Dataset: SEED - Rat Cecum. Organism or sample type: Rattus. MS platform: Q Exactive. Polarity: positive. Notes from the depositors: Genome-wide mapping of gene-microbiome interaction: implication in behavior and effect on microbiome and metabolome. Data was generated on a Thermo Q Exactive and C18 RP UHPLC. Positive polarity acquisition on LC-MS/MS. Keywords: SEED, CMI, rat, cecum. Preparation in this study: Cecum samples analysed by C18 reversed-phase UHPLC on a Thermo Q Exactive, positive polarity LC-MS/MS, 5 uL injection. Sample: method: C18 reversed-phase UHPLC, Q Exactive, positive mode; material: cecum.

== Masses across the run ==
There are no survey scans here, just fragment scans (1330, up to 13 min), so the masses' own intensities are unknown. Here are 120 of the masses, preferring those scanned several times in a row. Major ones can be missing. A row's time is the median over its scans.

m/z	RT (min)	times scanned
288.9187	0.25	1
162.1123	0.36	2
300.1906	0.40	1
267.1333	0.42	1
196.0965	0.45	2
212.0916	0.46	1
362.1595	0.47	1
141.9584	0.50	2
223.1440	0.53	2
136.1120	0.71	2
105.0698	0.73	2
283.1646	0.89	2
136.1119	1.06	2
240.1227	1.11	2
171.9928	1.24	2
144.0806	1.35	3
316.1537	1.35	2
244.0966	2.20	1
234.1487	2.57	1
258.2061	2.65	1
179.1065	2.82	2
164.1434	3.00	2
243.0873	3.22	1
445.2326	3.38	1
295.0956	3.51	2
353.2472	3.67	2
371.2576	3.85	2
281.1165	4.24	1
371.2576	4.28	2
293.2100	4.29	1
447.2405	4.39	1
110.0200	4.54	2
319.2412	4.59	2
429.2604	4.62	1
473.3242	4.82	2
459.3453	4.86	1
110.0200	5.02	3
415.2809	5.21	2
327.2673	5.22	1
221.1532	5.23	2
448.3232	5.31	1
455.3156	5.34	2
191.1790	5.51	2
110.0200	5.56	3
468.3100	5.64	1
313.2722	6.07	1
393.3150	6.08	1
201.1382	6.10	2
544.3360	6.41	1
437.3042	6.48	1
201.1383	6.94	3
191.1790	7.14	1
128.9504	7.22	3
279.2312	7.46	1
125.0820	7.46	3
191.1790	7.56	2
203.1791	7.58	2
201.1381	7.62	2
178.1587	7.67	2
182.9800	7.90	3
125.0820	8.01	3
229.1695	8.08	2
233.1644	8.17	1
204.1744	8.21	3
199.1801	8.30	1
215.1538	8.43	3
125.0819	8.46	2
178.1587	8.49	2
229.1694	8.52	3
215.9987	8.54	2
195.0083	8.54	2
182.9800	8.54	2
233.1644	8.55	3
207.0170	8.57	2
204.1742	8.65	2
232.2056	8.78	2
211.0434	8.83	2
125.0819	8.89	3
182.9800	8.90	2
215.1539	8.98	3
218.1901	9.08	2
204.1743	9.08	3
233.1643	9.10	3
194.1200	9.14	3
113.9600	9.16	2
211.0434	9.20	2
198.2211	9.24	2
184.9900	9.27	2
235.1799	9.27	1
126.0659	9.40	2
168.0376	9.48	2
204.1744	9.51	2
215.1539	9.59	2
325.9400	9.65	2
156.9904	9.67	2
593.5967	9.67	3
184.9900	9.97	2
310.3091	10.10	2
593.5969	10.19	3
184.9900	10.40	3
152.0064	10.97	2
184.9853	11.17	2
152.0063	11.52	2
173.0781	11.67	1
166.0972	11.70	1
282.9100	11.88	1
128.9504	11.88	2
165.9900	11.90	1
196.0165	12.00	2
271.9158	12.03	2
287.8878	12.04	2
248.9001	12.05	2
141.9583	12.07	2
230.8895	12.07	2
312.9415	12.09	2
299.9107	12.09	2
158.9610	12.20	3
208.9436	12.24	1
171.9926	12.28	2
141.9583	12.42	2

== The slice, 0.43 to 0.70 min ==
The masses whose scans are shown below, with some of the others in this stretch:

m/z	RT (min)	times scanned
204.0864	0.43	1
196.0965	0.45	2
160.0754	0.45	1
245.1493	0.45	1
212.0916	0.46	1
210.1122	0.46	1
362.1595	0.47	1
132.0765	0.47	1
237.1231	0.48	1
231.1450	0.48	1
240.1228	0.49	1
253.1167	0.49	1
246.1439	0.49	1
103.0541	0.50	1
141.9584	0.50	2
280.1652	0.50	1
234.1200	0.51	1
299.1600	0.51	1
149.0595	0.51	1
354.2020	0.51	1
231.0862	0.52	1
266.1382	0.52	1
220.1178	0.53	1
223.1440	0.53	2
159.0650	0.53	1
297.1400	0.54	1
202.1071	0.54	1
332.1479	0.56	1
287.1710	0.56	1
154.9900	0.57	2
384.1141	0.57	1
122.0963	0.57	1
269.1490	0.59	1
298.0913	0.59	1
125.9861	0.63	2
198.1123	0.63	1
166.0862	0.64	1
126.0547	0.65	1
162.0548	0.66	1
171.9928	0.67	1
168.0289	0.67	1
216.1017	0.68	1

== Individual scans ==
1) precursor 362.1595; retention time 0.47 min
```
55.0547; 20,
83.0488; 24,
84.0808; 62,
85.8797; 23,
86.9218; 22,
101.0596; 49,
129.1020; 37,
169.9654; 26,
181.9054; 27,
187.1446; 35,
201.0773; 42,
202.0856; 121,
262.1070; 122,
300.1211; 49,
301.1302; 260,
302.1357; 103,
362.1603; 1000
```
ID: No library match. Ranked ion formulas (unconfirmed): C19H24NO6+, score 0.60. Assuming C19H24NO6+: fragments: 262.1070 C14H16NO4+, 202.0856 C12H12NO2+, 101.0596 C5H9O2+, 83.0488 C5H7O+, 55.0547 C4H7+.

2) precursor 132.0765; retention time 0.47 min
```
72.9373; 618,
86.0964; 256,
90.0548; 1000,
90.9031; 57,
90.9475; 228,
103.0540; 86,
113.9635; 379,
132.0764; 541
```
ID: [M+H]+ of C4H9N3O2, probably Creatine, CN(CC(=O)O)C(=N)N.

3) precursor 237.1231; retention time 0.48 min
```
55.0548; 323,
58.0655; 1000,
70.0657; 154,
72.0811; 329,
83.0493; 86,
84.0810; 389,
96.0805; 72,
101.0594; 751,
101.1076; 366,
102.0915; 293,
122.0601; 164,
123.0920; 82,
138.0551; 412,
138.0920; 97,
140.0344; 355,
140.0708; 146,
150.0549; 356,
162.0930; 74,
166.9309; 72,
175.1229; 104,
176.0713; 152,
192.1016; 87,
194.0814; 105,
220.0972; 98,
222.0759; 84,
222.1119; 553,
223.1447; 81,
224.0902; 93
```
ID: Tentative composition C12H17N2O3+. Another ion of the same compound would help confirm this. Confidence 0.82.
Fragment ions:
- 220.0972: C12H14NO3+ (NH3 lost)
- 194.0814: C10H12NO3+ (C2H5N lost)
- 192.1016: C11H14NO2+ (CH3NO lost)
- 175.1229: C11H15N2+ (CH2O3 lost)
- 150.0549: C8H8NO2+ (C4H9NO lost)
- 140.0708: C7H10NO2+ (C5H7NO lost)
- 140.0344: C6H6NO3+ (C6H11N lost)
- 138.0920: C8H12NO+ (C4H5NO2 lost)
- 138.0551: C7H8NO2+ (C5H9NO lost)
- 123.0920: C7H11N2+
- 122.0601: C7H8NO+
- 102.0915: C5H12NO+
- 101.1076: C5H13N2+
- 101.0594: C5H9O2+
- 96.0805: C6H10N+
- 84.0810: C5H10N+
- 83.0493: C5H7O+
- 72.0811: C4H10N+
- 70.0657: C4H8N+
- 58.0655: C3H8N+
- 55.0548: C4H7+

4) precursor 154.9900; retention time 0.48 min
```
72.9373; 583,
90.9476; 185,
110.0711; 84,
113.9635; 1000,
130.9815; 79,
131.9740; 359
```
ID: Likely inorganic or metal-containing ion. Confidence 0.80.

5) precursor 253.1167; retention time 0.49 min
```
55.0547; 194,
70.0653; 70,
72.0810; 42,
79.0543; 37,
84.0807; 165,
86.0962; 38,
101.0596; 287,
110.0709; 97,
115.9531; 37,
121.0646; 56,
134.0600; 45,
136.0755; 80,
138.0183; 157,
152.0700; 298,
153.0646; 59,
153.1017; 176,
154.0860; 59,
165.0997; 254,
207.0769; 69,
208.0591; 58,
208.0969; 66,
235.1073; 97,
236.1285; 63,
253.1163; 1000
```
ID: Tentatively N,N'-Diacetyl-lysine, CC(=O)NCCCCC(NC(C)=O)C(=O)O (C10H18N2O4, [M+Na]+). Confidence 0.59.
Ranked candidates for C10H18N2O4 [M+Na]+:
- N,N'-Diacetyl-lysine, CC(=O)NCCCCC(NC(C)=O)C(=O)O: 0.59
- other: 0.41
Fragment ions:
- 253.1163: C10H18N2NaO4+ (precursor)
- 165.0997: C7H14N2NaO+ (C3H4O3 lost)
- 154.0860: C8H12NO2+ (C2H6NNaO2 lost)
- 153.1017: C8H13N2O+
- 153.0646: C7H9N2O2+
- 152.0700: C8H10NO2+
- 138.0183: C6H4NO3+
- 136.0755: C8H10NO+
- 134.0600: C8H8NO+
- 121.0646: C8H9O+
- 101.0596: C5H9O2+
- 86.0962: C5H12N+
- 84.0807: C5H10N+
- 79.0543: C6H7+
- 72.0810: C4H10N+
- 70.0653: C4H8N+
- 55.0547: C4H7+

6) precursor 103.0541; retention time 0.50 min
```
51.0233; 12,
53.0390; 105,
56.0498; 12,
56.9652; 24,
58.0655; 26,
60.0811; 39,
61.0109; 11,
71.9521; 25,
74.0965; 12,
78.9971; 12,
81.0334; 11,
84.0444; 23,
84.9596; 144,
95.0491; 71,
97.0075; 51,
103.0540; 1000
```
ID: The ion is C8H7+. A better scan would help confirm this.

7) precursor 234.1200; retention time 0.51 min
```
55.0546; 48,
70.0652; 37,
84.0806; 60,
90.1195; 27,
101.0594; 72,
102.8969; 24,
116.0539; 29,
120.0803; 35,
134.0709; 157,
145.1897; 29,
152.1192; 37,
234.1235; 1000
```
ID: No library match. No formula scored well. Fragments with one fitting formula: 120.0803 C8H10N+, 101.0594 C5H9O2+, 84.0806 C5H10N+, 70.0652 C4H8N+, 55.0546 C4H7+.

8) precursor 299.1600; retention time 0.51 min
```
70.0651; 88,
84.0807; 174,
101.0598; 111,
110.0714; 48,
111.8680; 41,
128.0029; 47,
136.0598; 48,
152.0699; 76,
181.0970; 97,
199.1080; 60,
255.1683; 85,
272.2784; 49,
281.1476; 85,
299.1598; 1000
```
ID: Tentative composition C14H23N2O5+. Confidence 0.62.
Fragment ions:
- 299.1598: C14H23N2O5+ (precursor)
- 199.1080: C9H15N2O3+
- 181.0970: C9H13N2O2+
- 152.0699: C8H10NO2+
- 136.0598: C4H10NO4+
- 101.0598: C5H9O2+
- 84.0807: C5H10N+
- 70.0651: C4H8N+

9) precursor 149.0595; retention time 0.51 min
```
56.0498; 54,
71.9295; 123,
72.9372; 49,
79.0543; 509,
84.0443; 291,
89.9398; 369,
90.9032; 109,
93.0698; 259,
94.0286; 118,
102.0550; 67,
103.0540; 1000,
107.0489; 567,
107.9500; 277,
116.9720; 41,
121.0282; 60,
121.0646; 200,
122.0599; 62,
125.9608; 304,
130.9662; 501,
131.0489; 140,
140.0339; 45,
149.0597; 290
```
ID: C9H9O2+; most likely C9H8O2 as [M+H]+. No structure assigned. Confidence 0.87.
Fragment ions:
- 149.0597: C9H9O2+ (precursor)
- 131.0489: C9H7O+ (H2O lost)
- 121.0646: C8H9O+ (CO lost)
- 121.0282: C7H5O2+ (C2H4 lost)
- 107.0489: C7H7O+ (C2H2O lost)
- 103.0540: C8H7+ (CH2O2 lost)
- 93.0698: C7H9+ (C2O2 lost)
- 79.0543: C6H7+ (C3H2O2 lost)

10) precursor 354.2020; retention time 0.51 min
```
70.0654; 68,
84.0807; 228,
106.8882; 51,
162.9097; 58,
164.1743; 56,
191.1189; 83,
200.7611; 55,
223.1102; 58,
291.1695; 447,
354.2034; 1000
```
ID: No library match. Ranked ion formulas (unconfirmed): C17H28N3O5+, score 0.24. Fragments with one fitting formula: 84.0807 C5H10N+, 70.0654 C4H8N+.

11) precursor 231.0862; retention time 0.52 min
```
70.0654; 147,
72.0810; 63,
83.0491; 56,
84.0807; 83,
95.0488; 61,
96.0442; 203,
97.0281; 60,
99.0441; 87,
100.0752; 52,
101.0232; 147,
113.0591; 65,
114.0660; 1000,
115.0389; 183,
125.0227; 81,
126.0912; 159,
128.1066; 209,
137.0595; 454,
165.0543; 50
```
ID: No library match. No formula scored well. Fragments with one fitting formula: 137.0595 C8H9O2+, 126.0912 C7H12NO+, 125.0227 C6H5O3+, 115.0389 C5H7O3+, 114.0660 C4H8N3O+, 113.0591 C6H9O2+, 101.0232 C4H5O3+, 100.0752 C5H10NO+, 99.0441 C5H7O2+, 97.0281 C5H5O2+, 96.0442 C5H6NO+, 95.0488 C6H7O+, 84.0807 C5H10N+, 83.0491 C5H7O+, 72.0810 C4H10N+, 70.0654 C4H8N+.

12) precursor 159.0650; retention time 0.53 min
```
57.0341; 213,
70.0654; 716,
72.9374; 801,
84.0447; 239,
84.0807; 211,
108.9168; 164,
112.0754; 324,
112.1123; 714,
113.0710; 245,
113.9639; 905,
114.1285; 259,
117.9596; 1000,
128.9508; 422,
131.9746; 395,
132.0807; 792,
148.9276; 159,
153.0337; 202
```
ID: Likely inorganic or metal-containing ion. A better scan would help confirm this. Confidence 0.78.

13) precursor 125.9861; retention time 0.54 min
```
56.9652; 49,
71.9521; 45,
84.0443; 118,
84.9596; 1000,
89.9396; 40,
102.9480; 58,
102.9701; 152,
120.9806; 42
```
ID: Reads as calcium adduct ion (CaC3H4NO2+). Confidence 0.65.

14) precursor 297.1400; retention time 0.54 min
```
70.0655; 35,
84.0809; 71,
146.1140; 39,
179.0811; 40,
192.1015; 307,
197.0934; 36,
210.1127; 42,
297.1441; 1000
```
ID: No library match. No formula scored well. Fragments with one fitting formula: 84.0809 C5H10N+, 70.0655 C4H8N+.

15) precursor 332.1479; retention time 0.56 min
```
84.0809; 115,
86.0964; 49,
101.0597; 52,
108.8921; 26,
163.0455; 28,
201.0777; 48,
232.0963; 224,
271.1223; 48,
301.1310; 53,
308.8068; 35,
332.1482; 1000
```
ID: Tentative composition C18H22NO5+. A better scan would help confirm this. Confidence 0.81.
Ranked candidates for C18H21NO5 [M+H]+:
- Undulatine, COc1c2c(cc3c1OCO3)C13CCN(C2)C1CC(OC)C1OC13: 0.24
- other: 0.76
Fragment ions:
- 332.1482: C18H22NO5+ (precursor)
- 301.1310: C17H19NO4+•
- 232.0963: C13H14NO3+
- 201.0777: C12H11NO2+•
- 101.0597: C5H9O2+
- 86.0964: C5H12N+
- 84.0809: C5H10N+

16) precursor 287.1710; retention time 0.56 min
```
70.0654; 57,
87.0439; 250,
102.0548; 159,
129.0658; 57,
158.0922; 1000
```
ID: Tentative composition C12H23N4O4+. Another ion of the same compound would help confirm this. Confidence 0.81.
Fragment ions:
- 158.0922: C6H12N3O2+
- 129.0658: C5H9N2O2+
- 102.0548: C4H8NO2+
- 87.0439: C4H7O2+
- 70.0654: C4H8N+

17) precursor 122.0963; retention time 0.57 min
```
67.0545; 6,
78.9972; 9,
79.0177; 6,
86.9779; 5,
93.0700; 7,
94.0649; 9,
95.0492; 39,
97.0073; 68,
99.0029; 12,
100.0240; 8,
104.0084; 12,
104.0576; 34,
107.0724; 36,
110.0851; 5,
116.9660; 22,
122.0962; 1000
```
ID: Tentative composition C8H12N+.

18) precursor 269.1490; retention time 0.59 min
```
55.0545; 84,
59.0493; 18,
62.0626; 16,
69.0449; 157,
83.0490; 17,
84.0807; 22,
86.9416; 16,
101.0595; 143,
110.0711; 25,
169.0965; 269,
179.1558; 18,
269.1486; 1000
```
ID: Tentative composition C13H21N2O4+. Another ion of the same compound would help confirm this. Confidence 0.88.
Fragment ions:
- 269.1486: C13H21N2O4+ (precursor)
- 169.0965: C8H13N2O2+
- 101.0595: C5H9O2+
- 84.0807: C5H10N+
- 83.0490: C5H7O+
- 69.0449: C3H5N2+
- 59.0493: C3H7O+
- 55.0545: C4H7+

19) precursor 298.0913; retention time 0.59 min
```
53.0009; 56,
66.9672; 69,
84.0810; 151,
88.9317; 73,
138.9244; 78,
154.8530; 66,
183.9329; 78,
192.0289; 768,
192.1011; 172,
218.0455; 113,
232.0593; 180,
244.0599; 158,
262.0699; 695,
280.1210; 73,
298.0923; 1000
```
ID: C13H16NO7+; most likely C13H15NO7 as [M+H]+. No structure assigned. Confidence 0.84.
Fragment ions:
- 298.0923: C13H16NO7+ (precursor)
- 262.0699: C13H12NO5+ (2 H2O lost)
- 244.0599: C13H10NO4+ (3 H2O lost)
- 232.0593: C12H10NO4+
- 192.1011: C11H14NO2+
- 192.0289: C9H6NO4+
- 84.0810: C5H10N+

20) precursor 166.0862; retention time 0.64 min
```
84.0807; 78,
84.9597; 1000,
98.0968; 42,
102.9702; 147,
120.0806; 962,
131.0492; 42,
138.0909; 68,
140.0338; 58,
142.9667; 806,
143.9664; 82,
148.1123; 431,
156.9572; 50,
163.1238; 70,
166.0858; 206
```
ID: The ion is C9H12NO2+. Some main peaks are unassigned, so the spectrum may be mixed.

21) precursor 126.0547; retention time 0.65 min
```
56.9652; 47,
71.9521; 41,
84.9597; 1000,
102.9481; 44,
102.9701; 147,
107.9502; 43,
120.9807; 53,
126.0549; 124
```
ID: The ion is C6H8NO2+. A better scan would help confirm this. Some main peaks are unassigned, so the spectrum may be mixed.

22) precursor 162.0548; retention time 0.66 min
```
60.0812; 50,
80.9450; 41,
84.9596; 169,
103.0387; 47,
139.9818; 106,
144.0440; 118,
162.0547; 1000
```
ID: The ion is C9H8NO2+.

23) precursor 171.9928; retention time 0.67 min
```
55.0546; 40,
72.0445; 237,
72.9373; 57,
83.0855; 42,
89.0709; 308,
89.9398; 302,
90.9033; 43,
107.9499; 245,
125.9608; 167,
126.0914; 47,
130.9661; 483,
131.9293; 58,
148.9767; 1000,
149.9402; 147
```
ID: Likely inorganic or metal-containing ion. Confidence 0.80.

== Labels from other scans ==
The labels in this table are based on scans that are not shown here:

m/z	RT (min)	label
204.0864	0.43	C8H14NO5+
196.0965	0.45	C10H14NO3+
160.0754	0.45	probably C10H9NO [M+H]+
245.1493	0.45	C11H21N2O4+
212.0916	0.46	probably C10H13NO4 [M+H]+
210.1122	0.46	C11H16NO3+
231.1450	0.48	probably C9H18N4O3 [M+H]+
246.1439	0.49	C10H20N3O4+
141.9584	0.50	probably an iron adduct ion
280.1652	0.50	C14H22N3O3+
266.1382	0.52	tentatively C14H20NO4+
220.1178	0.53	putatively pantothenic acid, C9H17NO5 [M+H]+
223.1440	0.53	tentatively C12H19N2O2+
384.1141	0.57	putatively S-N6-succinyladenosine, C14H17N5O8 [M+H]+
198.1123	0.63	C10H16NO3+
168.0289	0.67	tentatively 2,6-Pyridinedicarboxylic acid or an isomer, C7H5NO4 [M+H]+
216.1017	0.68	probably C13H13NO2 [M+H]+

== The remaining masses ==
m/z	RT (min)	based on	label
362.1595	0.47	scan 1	unlabelled
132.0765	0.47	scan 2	likely Creatine, C4H9N3O2 [M+H]+
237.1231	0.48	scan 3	tentatively C12H17N2O3+
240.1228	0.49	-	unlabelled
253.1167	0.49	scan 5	tentatively N,N'-Diacetyl-lysine, C10H18N2O4 [M+Na]+
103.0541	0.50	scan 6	probably C8H7+
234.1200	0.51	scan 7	unlabelled
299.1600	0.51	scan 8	tentatively C14H23N2O5+
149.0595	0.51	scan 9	probably C9H8O2 [M+H]+
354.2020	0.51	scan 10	unlabelled
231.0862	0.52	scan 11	unlabelled
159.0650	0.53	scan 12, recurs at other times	probably an inorganic or metal-containing ion (perhaps background, or a peak's tail)
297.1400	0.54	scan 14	unlabelled
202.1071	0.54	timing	probably [M+H-H2O]+ of the molecule that gives 220.1178 (putatively pantothenic acid)
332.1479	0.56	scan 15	tentatively C18H22NO5+
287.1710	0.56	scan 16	tentatively C12H23N4O4+
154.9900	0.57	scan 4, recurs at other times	probably an inorganic or metal-containing ion (perhaps background, or a peak's tail)
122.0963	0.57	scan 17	tentatively C8H12N+
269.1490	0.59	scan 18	tentatively C13H21N2O4+
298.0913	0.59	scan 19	probably C13H15NO7 [M+H]+
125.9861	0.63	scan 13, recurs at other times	probably a calcium adduct ion (perhaps background, or a peak's tail)
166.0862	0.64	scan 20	probably C9H12NO2+ (the spectrum may be mixed)
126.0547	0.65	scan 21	probably C6H8NO2+ (the spectrum may be mixed)
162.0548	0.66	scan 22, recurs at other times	probably C9H8NO2+ (perhaps background, or a peak's tail)
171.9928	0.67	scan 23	probably an inorganic or metal-containing ion

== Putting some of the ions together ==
- At 0.53 min, 2 masses probably come from one molecule, putatively pantothenic acid (C9H17NO5): 220.1178 [M+H]+ and 202.1071 [M+H-H2O]+.